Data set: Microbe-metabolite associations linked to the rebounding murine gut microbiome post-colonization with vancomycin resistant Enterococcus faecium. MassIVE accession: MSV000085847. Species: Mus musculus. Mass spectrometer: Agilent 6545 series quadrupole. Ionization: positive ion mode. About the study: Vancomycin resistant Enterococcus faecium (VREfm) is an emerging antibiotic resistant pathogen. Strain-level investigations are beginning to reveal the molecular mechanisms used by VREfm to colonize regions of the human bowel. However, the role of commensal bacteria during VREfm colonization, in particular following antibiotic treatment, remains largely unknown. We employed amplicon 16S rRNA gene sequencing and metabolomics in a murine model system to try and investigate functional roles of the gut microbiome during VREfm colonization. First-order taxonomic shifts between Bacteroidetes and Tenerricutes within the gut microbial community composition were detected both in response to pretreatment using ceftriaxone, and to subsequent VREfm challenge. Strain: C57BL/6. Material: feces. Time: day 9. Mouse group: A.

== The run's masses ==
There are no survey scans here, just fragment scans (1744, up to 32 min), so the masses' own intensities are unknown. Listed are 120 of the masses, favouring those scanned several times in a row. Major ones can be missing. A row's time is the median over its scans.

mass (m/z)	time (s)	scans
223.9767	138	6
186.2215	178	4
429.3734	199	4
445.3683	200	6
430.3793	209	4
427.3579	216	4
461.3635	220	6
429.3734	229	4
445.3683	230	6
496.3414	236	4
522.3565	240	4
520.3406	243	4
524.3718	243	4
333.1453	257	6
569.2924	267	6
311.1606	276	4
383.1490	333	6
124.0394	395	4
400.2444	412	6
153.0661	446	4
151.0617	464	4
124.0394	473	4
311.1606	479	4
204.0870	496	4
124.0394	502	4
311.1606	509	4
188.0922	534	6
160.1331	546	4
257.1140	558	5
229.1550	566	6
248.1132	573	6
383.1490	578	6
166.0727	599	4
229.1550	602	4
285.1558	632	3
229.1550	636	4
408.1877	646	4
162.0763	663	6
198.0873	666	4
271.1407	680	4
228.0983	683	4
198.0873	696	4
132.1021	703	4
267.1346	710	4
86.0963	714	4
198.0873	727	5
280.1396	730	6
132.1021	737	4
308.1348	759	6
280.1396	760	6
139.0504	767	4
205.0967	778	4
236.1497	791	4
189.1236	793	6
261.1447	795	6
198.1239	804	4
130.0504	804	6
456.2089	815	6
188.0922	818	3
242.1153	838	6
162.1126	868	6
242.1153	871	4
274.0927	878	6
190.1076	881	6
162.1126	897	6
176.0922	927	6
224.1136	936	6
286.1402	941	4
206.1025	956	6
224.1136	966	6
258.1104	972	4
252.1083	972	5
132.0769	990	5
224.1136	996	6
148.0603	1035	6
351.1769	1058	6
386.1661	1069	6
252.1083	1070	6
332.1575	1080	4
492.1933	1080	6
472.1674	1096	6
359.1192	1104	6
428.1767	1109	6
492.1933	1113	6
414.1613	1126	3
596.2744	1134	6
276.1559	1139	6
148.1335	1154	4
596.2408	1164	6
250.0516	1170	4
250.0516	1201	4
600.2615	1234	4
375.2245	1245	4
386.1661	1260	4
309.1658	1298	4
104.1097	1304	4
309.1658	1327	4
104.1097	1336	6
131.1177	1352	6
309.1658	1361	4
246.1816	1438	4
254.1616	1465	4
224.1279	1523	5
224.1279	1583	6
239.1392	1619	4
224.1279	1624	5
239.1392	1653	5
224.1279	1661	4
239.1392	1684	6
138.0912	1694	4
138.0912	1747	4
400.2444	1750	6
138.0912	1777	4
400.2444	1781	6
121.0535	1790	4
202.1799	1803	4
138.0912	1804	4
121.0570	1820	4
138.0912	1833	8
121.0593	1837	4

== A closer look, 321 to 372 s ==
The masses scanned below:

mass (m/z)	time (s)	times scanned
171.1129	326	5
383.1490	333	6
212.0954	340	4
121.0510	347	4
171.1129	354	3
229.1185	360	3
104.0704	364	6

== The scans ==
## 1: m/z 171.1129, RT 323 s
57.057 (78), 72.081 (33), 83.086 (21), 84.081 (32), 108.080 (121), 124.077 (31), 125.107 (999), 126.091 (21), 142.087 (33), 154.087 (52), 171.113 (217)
C8H15N2O2+; most likely C8H14N2O2 as [M+H]+. No structure assigned. (p = 0.88). Class: Carboxylic acids and derivatives.
Peak formulas, by exact mass: 108.080 = C7H10N+ | 125.107 = C7H13N2+ | 154.087 = C8H12NO2+ | 171.113 = C8H15N2O2+ (precursor)

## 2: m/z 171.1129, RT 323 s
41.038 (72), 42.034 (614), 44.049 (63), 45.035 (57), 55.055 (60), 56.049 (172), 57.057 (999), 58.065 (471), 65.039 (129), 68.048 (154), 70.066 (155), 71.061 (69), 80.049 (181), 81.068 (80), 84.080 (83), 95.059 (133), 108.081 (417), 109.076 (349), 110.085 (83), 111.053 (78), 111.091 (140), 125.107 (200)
C8H15N2O2+; most likely C8H14N2O2 as [M+H]+. No structure assigned. (p = 0.95).
Peak formulas, by exact mass: 41.038 = C3H5+ | 42.034 = C2H4N+ | 44.049 = C2H6N+ | 55.055 = C4H7+ | 56.049 = C3H6N+ | 58.065 = C3H8N+ | 65.039 = C5H5+ | 71.061 = C3H7N2+ | 80.049 = C5H6N+ | 84.080 = C5H10N+ | 95.059 = C5H7N2+ | 108.081 = C7H10N+ | 109.076 = C6H9N2+ | 111.091 = C6H11N2+ | 125.107 = C7H13N2+

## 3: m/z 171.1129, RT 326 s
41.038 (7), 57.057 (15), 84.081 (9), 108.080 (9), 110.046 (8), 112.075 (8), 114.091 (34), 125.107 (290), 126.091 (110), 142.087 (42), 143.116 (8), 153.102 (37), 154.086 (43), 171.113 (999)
Ion formula C8H15N2O2+; adduct and structure open. (p = 1.00). Class: Carboxylic acids and derivatives.
Peak formulas, by exact mass: 114.091 = C6H12NO+ | 125.107 = C7H13N2+ | 126.091 = C7H12NO+ | 142.087 = C7H12NO2+ | 153.102 = C8H13N2O+ | 154.086 = C8H12NO2+ | 171.113 = C8H15N2O2+ (precursor)

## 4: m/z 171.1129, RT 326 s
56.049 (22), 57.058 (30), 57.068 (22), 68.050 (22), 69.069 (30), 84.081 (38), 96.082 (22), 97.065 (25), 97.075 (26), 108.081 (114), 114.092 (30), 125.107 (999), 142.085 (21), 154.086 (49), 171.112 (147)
C8H15N2O2+; most likely C8H14N2O2 as [M+H]+. No structure assigned. (p = 0.89). Class: Carboxylic acids and derivatives.
Peak formulas, by exact mass: 108.081 = C7H10N+ | 125.107 = C7H13N2+ | 154.086 = C8H12NO2+ | 171.112 = C8H15N2O2+ (precursor)

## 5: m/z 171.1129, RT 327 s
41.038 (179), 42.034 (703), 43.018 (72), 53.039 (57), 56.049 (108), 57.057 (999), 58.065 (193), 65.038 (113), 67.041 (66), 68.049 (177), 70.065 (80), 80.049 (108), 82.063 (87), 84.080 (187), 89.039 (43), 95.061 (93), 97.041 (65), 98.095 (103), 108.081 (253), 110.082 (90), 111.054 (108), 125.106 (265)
C8H15N2O2+; most likely C8H14N2O2 as [M+H]+. No structure assigned. (p = 0.95).
Peak formulas, by exact mass: 41.038 = C3H5+ | 42.034 = C2H4N+ | 43.018 = C2H3O+ | 53.039 = C4H5+ | 56.049 = C3H6N+ | 58.065 = C3H8N+ | 65.038 = C5H5+ | 68.049 = C4H6N+ | 70.065 = C4H8N+ | 80.049 = C5H6N+ | 84.080 = C5H10N+ | 89.039 = C7H5+ | 108.081 = C7H10N+

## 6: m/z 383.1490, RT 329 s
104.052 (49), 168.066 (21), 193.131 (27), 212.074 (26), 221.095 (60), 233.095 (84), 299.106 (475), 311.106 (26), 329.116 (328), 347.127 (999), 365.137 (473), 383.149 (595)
Tentative composition C14H27N2O8S+. (p = 0.64).
Ranked candidates for C14H26N2O8S [M+H]+: CSCCC(NCC(=O)C(O)C(O)C(O)CO)C(=O)NC(C)C(=O)O (in silico), p=11% | not listed, p=89%
Peak formulas, by exact mass: 104.052 = C4H10NS+ | 221.095 = C8H17N2O3S+ | 233.095 = C9H17N2O3S+ | 299.106 = C13H19N2O4S+ | 329.116 = C14H21N2O5S+ | 347.127 = C14H23N2O6S+ | 365.137 = C14H25N2O7S+ | 383.149 = C14H27N2O8S+ (precursor)

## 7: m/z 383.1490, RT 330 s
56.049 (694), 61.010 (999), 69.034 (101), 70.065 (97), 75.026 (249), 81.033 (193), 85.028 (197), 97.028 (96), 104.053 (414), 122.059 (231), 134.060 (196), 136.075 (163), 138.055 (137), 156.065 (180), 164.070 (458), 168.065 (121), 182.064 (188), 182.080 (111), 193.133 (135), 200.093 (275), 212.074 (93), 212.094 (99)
C14H27N2O8S+; most likely C14H26N2O8S as [M+H]+. No structure assigned. (p = 0.90). Class: Carboxylic acids and derivatives. A better scan would help confirm this.
Ranked candidates for C14H26N2O8S [M+H]+: CSCCC(NCC(=O)C(O)C(O)C(O)CO)C(=O)NC(C)C(=O)O (in silico), p=8% | CSCCC(NC(=O)C(C)NCC(=O)C(O)C(O)C(O)CO)C(=O)O (in silico), p=3% | not listed, p=89%
Peak formulas, by exact mass: 56.049 = C3H6N+ | 61.010 = C2H5S+ | 69.034 = C4H5O+ | 70.065 = C4H8N+ | 75.026 = C3H7S+ | 81.033 = C5H5O+ | 85.028 = C4H5O2+ | 97.028 = C5H5O2+ | 104.053 = C4H10NS+ | 122.059 = C7H8NO+ | 134.060 = C8H8NO+ | 136.075 = C8H10NO+ | 138.055 = C7H8NO2+ | 156.065 = C7H10NO3+ | 164.070 = C9H10NO2+ | 168.065 = C8H10NO3+ | 182.080 = C9H12NO3+ | 193.133 = C11H17N2O+ | 212.094 = C7H18NO4S+

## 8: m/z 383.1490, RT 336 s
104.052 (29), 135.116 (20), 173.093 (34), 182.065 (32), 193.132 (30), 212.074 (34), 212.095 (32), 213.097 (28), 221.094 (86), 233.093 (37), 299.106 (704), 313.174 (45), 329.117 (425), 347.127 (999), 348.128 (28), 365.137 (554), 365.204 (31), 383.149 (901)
Tentative composition C14H27N2O8S+. (p = 0.64).
Ranked candidates for C14H26N2O8S [M+H]+: CSCCC(NCC(=O)C(O)C(O)C(O)CO)C(=O)NC(C)C(=O)O (in silico), p=11% | not listed, p=89%
Peak formulas, by exact mass: 221.094 = C8H17N2O3S+ | 299.106 = C13H19N2O4S+ | 329.117 = C14H21N2O5S+ | 347.127 = C14H23N2O6S+ | 365.137 = C14H25N2O7S+ | 383.149 = C14H27N2O8S+ (precursor)

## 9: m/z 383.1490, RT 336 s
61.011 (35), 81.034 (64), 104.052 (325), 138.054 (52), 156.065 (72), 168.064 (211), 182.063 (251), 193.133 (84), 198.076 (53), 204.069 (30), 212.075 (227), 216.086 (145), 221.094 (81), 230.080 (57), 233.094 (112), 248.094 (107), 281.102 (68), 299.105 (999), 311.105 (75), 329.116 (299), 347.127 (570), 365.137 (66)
C14H27N2O8S+; most likely C14H26N2O8S as [M+H]+. No structure assigned. (p = 0.97). Class: Carboxylic acids and derivatives.
Ranked candidates for C14H26N2O8S [M+H]+: CSCCC(NCC(=O)C(O)C(O)C(O)CO)C(=O)NC(C)C(=O)O (in silico), p=9% | CSCCC(NC(=O)C(C)NCC(=O)C(O)C(O)C(O)CO)C(=O)O (in silico), p=3% | not listed, p=88%
Peak formulas, by exact mass: 81.034 = C5H5O+ | 104.052 = C4H10NS+ | 138.054 = C7H8NO2+ | 156.065 = C7H10NO3+ | 168.064 = C8H10NO3+ | 182.063 = C9H12NOS+ | 193.133 = C11H17N2O+ | 198.076 = C9H12NO4+ | 212.075 = C6H14NO7+ | 216.086 = C9H14NO5+ | 230.080 = C13H12NO3+ | 233.094 = C9H17N2O3S+ | 248.094 = C10H18NO4S+ | 281.102 = C14H17O6+ | 299.105 = C13H19N2O4S+ | 311.105 = C14H19N2O4S+ | 329.116 = C14H21N2O5S+ | 347.127 = C14H23N2O6S+ | 365.137 = C14H25N2O7S+

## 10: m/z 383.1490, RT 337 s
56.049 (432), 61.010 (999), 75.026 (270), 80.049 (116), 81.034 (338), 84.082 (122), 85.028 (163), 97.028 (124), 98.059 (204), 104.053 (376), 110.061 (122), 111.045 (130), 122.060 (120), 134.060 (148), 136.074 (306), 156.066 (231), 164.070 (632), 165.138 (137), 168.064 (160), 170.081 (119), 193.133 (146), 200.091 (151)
C14H27N2O8S+; most likely C14H26N2O8S as [M+H]+. No structure assigned. (p = 0.90). Class: Carboxylic acids and derivatives. A better scan would help confirm this.
Ranked candidates for C14H26N2O8S [M+H]+: CSCCC(NCC(=O)C(O)C(O)C(O)CO)C(=O)NC(C)C(=O)O (in silico), p=8% | CSCCC(NC(=O)C(C)NCC(=O)C(O)C(O)C(O)CO)C(=O)O (in silico), p=3% | not listed, p=89%
Peak formulas, by exact mass: 56.049 = C3H6N+ | 61.010 = C2H5S+ | 75.026 = C3H7S+ | 80.049 = C5H6N+ | 81.034 = C5H5O+ | 84.082 = C5H10N+ | 85.028 = C4H5O2+ | 97.028 = C5H5O2+ | 98.059 = C5H8NO+ | 104.053 = C4H10NS+ | 110.061 = C6H8NO+ | 122.060 = C7H8NO+ | 134.060 = C8H8NO+ | 156.066 = C7H10NO3+ | 164.070 = C9H10NO2+ | 165.138 = C10H17N2+ | 168.064 = C8H10NO3+ | 170.081 = C8H12NO3+ | 193.133 = C11H17N2O+ | 200.091 = C9H14NO4+

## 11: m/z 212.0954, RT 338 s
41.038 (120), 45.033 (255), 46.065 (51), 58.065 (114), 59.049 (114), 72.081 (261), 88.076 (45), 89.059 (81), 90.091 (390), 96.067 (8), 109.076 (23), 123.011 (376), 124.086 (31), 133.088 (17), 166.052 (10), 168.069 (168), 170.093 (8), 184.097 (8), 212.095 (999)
Ion formula C7H18NO4S+; adduct and structure open. (p = 1.00). Class: Organic sulfonic acids and derivatives.
Peak formulas, by exact mass: 41.038 = C3H5+ | 45.033 = C2H5O+ | 46.065 = C2H8N+ | 58.065 = C3H8N+ | 59.049 = C3H7O+ | 72.081 = C4H10N+ | 88.076 = C4H10NO+ | 89.059 = C4H9O2+ | 90.091 = C4H12NO+ | 123.011 = C3H7O3S+ | 168.069 = C5H14NO3S+ | 212.095 = C7H18NO4S+ (precursor)

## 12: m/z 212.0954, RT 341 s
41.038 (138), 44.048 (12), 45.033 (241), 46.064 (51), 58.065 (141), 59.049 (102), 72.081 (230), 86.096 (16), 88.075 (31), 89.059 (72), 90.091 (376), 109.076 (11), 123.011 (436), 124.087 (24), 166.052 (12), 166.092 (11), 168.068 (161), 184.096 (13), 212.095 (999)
Ion formula C7H18NO4S+; adduct and structure open. (p = 1.00). Class: Organic sulfonic acids and derivatives.
Peak formulas, by exact mass: 41.038 = C3H5+ | 45.033 = C2H5O+ | 46.064 = C2H8N+ | 58.065 = C3H8N+ | 59.049 = C3H7O+ | 72.081 = C4H10N+ | 88.075 = C4H10NO+ | 89.059 = C4H9O2+ | 90.091 = C4H12NO+ | 123.011 = C3H7O3S+ | 168.068 = C5H14NO3S+ | 212.095 = C7H18NO4S+ (precursor)

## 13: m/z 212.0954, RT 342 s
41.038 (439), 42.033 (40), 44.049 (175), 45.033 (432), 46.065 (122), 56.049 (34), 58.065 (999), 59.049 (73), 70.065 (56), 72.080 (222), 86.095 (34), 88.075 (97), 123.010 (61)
Likely C[N+](C)(CCO)CCCS(=O)(=O)[O-] (C7H18NO4S, [M]+). (p = 0.81). Class: Organic sulfonic acids and derivatives.
Ranked candidates for C7H17NO4S [M]+: C[N+](C)(CCO)CCCS(=O)(=O)[O-], p=81% | not listed, p=19%
Peak formulas, by exact mass: 41.038 = C3H5+ | 42.033 = C2H4N+ | 44.049 = C2H6N+ | 45.033 = C2H5O+ | 46.065 = C2H8N+ | 58.065 = C3H8N+ dimethyliminium | 59.049 = C3H7O+ | 70.065 = C4H8N+ | 72.080 = C4H10N+ | 88.075 = C4H10NO+ | 123.010 = C3H7O3S+

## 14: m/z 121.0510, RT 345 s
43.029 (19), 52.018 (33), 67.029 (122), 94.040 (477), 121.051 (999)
Putatively Purine (C5H4N4, [M+H]+): c1ncc2nc[nH]c2n1 No standard was run, so an isomer is possible. (Organoheterocyclic compounds / Imidazopyrimidines).
Peak formulas, by exact mass: 52.018 = C3H2N+ | 67.029 = C3H3N2+ | 94.040 = C4H4N3+ | 121.051 = C5H5N4+ (precursor)

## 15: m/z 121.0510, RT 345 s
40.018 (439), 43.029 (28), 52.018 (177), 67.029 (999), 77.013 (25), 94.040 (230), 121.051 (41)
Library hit: Purine; C5H4N4; [M+H]+; c1ncc2nc[nH]c2n1. Belongs to Imidazopyrimidines.
Peak formulas, by exact mass: 40.018 = C2H2N+ | 52.018 = C3H2N+ | 67.029 = C3H3N2+ | 94.040 = C4H4N3+ | 121.051 = C5H5N4+ (precursor)

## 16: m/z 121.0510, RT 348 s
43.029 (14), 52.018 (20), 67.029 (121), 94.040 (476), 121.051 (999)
Likely Purine, c1ncc2nc[nH]c2n1 (C5H4N4, [M+H]+). (p = 0.86).
Ranked candidates for C5H4N4 [M+H]+: Purine, c1ncc2nc[nH]c2n1, p=86% | not listed, p=14%
Peak formulas, by exact mass: 52.018 = C3H2N+ | 67.029 = C3H3N2+ | 94.040 = C4H4N3+ | 121.051 = C5H5N4+ (precursor)

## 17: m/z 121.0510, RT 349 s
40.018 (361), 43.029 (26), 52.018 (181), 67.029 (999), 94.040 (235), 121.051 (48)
Level 2: Purine | C5H4N4 | [M+H]+ | c1ncc2nc[nH]c2n1. Belongs to Organoheterocyclic compounds / Imidazopyrimidines.
Peak formulas, by exact mass: 40.018 = C2H2N+ | 52.018 = C3H2N+ | 67.029 = C3H3N2+ | 94.040 = C4H4N3+ | 121.051 = C5H5N4+ (precursor)

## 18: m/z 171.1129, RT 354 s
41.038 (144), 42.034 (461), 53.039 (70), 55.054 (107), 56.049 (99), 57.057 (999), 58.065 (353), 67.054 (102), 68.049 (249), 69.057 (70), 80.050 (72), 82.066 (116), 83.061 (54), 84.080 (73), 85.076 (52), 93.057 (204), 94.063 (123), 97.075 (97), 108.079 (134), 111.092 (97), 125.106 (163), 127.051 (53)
C8H15N2O2+; most likely C8H14N2O2 as [M+H]+. No structure assigned. (p = 0.95).
Peak formulas, by exact mass: 41.038 = C3H5+ | 42.034 = C2H4N+ | 53.039 = C4H5+ | 55.054 = C4H7+ | 56.049 = C3H6N+ | 58.065 = C3H8N+ | 67.054 = C5H7+ | 68.049 = C4H6N+ | 80.050 = C5H6N+ | 84.080 = C5H10N+ | 85.076 = C4H9N2+ | 93.057 = C6H7N+• | 97.075 = C5H9N2+ | 111.092 = C6H11N2+

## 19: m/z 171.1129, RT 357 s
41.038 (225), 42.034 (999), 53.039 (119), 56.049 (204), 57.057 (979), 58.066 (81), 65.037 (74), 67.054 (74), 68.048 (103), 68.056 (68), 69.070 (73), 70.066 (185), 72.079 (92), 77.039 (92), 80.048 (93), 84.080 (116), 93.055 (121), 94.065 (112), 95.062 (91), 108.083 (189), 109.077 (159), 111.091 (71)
C8H15N2O2+; most likely C8H14N2O2 as [M+H]+. No structure assigned. (p = 0.94).
Peak formulas, by exact mass: 41.038 = C3H5+ | 42.034 = C2H4N+ | 53.039 = C4H5+ | 56.049 = C3H6N+ | 58.066 = C3H8N+ | 67.054 = C5H7+ | 69.070 = C5H9+ | 77.039 = C6H5+ | 80.048 = C5H6N+ | 84.080 = C5H10N+ | 94.065 = C6H8N+ | 111.091 = C6H11N2+

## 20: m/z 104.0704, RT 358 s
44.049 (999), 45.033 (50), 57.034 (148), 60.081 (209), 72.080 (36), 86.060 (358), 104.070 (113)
Tentatively 3-aminoisobutanoic acid, CC(CN)C(=O)O (C4H9NO2, [M+H]+). (p = 0.66).
Ranked candidates for C4H9NO2 [M+H]+: 3-aminoisobutanoic acid, CC(CN)C(=O)O, p=66% | not listed, p=34%
Peak formulas, by exact mass: 44.049 = C2H6N+ | 45.033 = C2H5O+ | 57.034 = C3H5O+ | 60.081 = C3H10N+ | 86.060 = C4H8NO+ | 104.070 = C4H10NO2+ (precursor)

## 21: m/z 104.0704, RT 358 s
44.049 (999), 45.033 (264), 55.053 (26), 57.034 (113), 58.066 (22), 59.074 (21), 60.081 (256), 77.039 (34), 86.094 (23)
Likely 3-aminoisobutanoic acid, CC(CN)C(=O)O or a close isomer (C4H9NO2, [M+H]+). (p = 0.79). Class: Carboxylic acids and derivatives.
Ranked candidates for C4H9NO2 [M+H]+: 3-aminoisobutanoic acid, CC(CN)C(=O)O, p=49% | not listed, p=51%
Peak formulas, by exact mass: 44.049 = C2H6N+ | 45.033 = C2H5O+ | 57.034 = C3H5O+ | 60.081 = C3H10N+

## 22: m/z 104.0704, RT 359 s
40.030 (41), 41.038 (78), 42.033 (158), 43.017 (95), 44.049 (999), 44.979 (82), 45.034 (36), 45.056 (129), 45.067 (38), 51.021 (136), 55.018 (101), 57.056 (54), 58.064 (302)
C4H10NO2+; most likely C4H9NO2 as [M+H]+. No structure assigned. A better scan would help confirm this. (p = 0.93).
Ranked candidates for C4H9NO2 [M+H]+: 3-Aminobutanoic acid, CC(N)CC(=O)O, p=32% | gamma-Aminobutyric acid, NCCCC(=O)O, p=3% | not listed, p=65%
Peak formulas, by exact mass: 41.038 = C3H5+ | 42.033 = C2H4N+ | 43.017 = C2H3O+ | 44.049 = C2H6N+ | 55.018 = C3H3O+ | 58.064 = C3H8N+

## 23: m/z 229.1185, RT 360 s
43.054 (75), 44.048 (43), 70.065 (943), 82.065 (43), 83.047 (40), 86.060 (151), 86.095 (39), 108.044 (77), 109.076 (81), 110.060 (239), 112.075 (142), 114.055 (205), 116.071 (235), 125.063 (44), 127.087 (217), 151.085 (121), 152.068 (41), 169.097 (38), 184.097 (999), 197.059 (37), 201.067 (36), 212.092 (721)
C10H17N2O4+; most likely C10H16N2O4 as [M+H]+. No structure assigned. (p = 0.97). Class: Carboxylic acids and derivatives.
Ranked candidates for C10H16N2O4 [M+H]+: NC(=O)CCCC(=O)N1CCCC1C(=O)O (in silico), p=21% | CC(CC(N)=O)C(=O)N1CCCC1C(=O)O, p=5% | not listed, p=74%
Peak formulas, by exact mass: 43.054 = C3H7+ | 70.065 = C4H8N+ | 82.065 = C5H8N+ | 86.060 = C4H8NO+ | 108.044 = C6H6NO+ | 109.076 = C6H9N2+ | 110.060 = C6H8NO+ | 112.075 = C6H10NO+ | 114.055 = C5H8NO2+ | 116.071 = C5H10NO2+ | 127.087 = C6H11N2O+ | 151.085 = C8H11N2O+ | 184.097 = C9H14NO3+ | 212.092 = C10H14NO4+

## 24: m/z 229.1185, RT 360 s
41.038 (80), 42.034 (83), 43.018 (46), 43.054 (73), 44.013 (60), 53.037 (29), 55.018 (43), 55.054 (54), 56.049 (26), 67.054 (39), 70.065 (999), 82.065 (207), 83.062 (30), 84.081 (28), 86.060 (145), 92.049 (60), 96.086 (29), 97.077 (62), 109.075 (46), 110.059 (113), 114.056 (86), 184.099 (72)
C10H17N2O4+; most likely C10H16N2O4 as [M+H]+. No structure assigned. (p = 0.96). Class: Carboxylic acids and derivatives.
Ranked candidates for C10H16N2O4 [M+H]+: NC(=O)CCCC(=O)N1CCCC1C(=O)O (in silico), p=19% | CC(CC(N)=O)C(=O)OC(=O)C1CCCN1, p=4% | CC(CC(N)=O)C(=O)N1CCCC1C(=O)O, p=3% | not listed, p=74%
Peak formulas, by exact mass: 41.038 = C3H5+ | 42.034 = C2H4N+ | 43.018 = C2H3O+ | 43.054 = C3H7+ | 44.013 = CH2NO+ | 55.018 = C3H3O+ | 55.054 = C4H7+ | 70.065 = C4H8N+ | 82.065 = C5H8N+ | 86.060 = C4H8NO+ | 92.049 = C6H6N+ | 110.059 = C6H8NO+

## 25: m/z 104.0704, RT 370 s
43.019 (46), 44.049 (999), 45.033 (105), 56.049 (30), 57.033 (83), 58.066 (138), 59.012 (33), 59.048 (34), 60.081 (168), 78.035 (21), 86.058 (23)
Likely 3-aminoisobutanoic acid, CC(CN)C(=O)O or a close isomer (C4H9NO2, [M+H]+). (p = 0.78). Class: Carboxylic acids and derivatives.
Ranked candidates for C4H9NO2 [M+H]+: 3-aminoisobutanoic acid, CC(CN)C(=O)O, p=49% | not listed, p=51%
Peak formulas, by exact mass: 43.019 = C2H3O+ | 44.049 = C2H6N+ | 45.033 = C2H5O+ | 57.033 = C3H5O+ | 58.066 = C3H8N+ | 60.081 = C3H10N+

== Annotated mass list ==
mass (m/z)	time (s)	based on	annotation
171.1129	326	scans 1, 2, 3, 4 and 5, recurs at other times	probably C8H14N2O2 [M+H]+ (perhaps background, or a peak's tail)
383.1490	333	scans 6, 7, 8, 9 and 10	probably C14H26N2O8S [M+H]+
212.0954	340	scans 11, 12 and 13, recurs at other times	likely C[N+](C)(CCO)CCCS(=O)(=O)[O-], C7H18NO4S [M]+, usually a lab contaminant (perhaps background, or a peak's tail)
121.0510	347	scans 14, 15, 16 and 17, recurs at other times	putatively Purine, C5H4N4 [M+H]+ (perhaps background, or a peak's tail)
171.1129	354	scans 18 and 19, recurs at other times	probably C8H14N2O2 [M+H]+ (perhaps background, or a peak's tail)
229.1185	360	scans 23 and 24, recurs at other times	probably C10H16N2O4 [M+H]+ (perhaps background, or a peak's tail)
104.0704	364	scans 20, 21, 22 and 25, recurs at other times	likely 3-aminoisobutanoic acid or an isomer, C4H9NO2 [M+H]+ (perhaps background, or a peak's tail)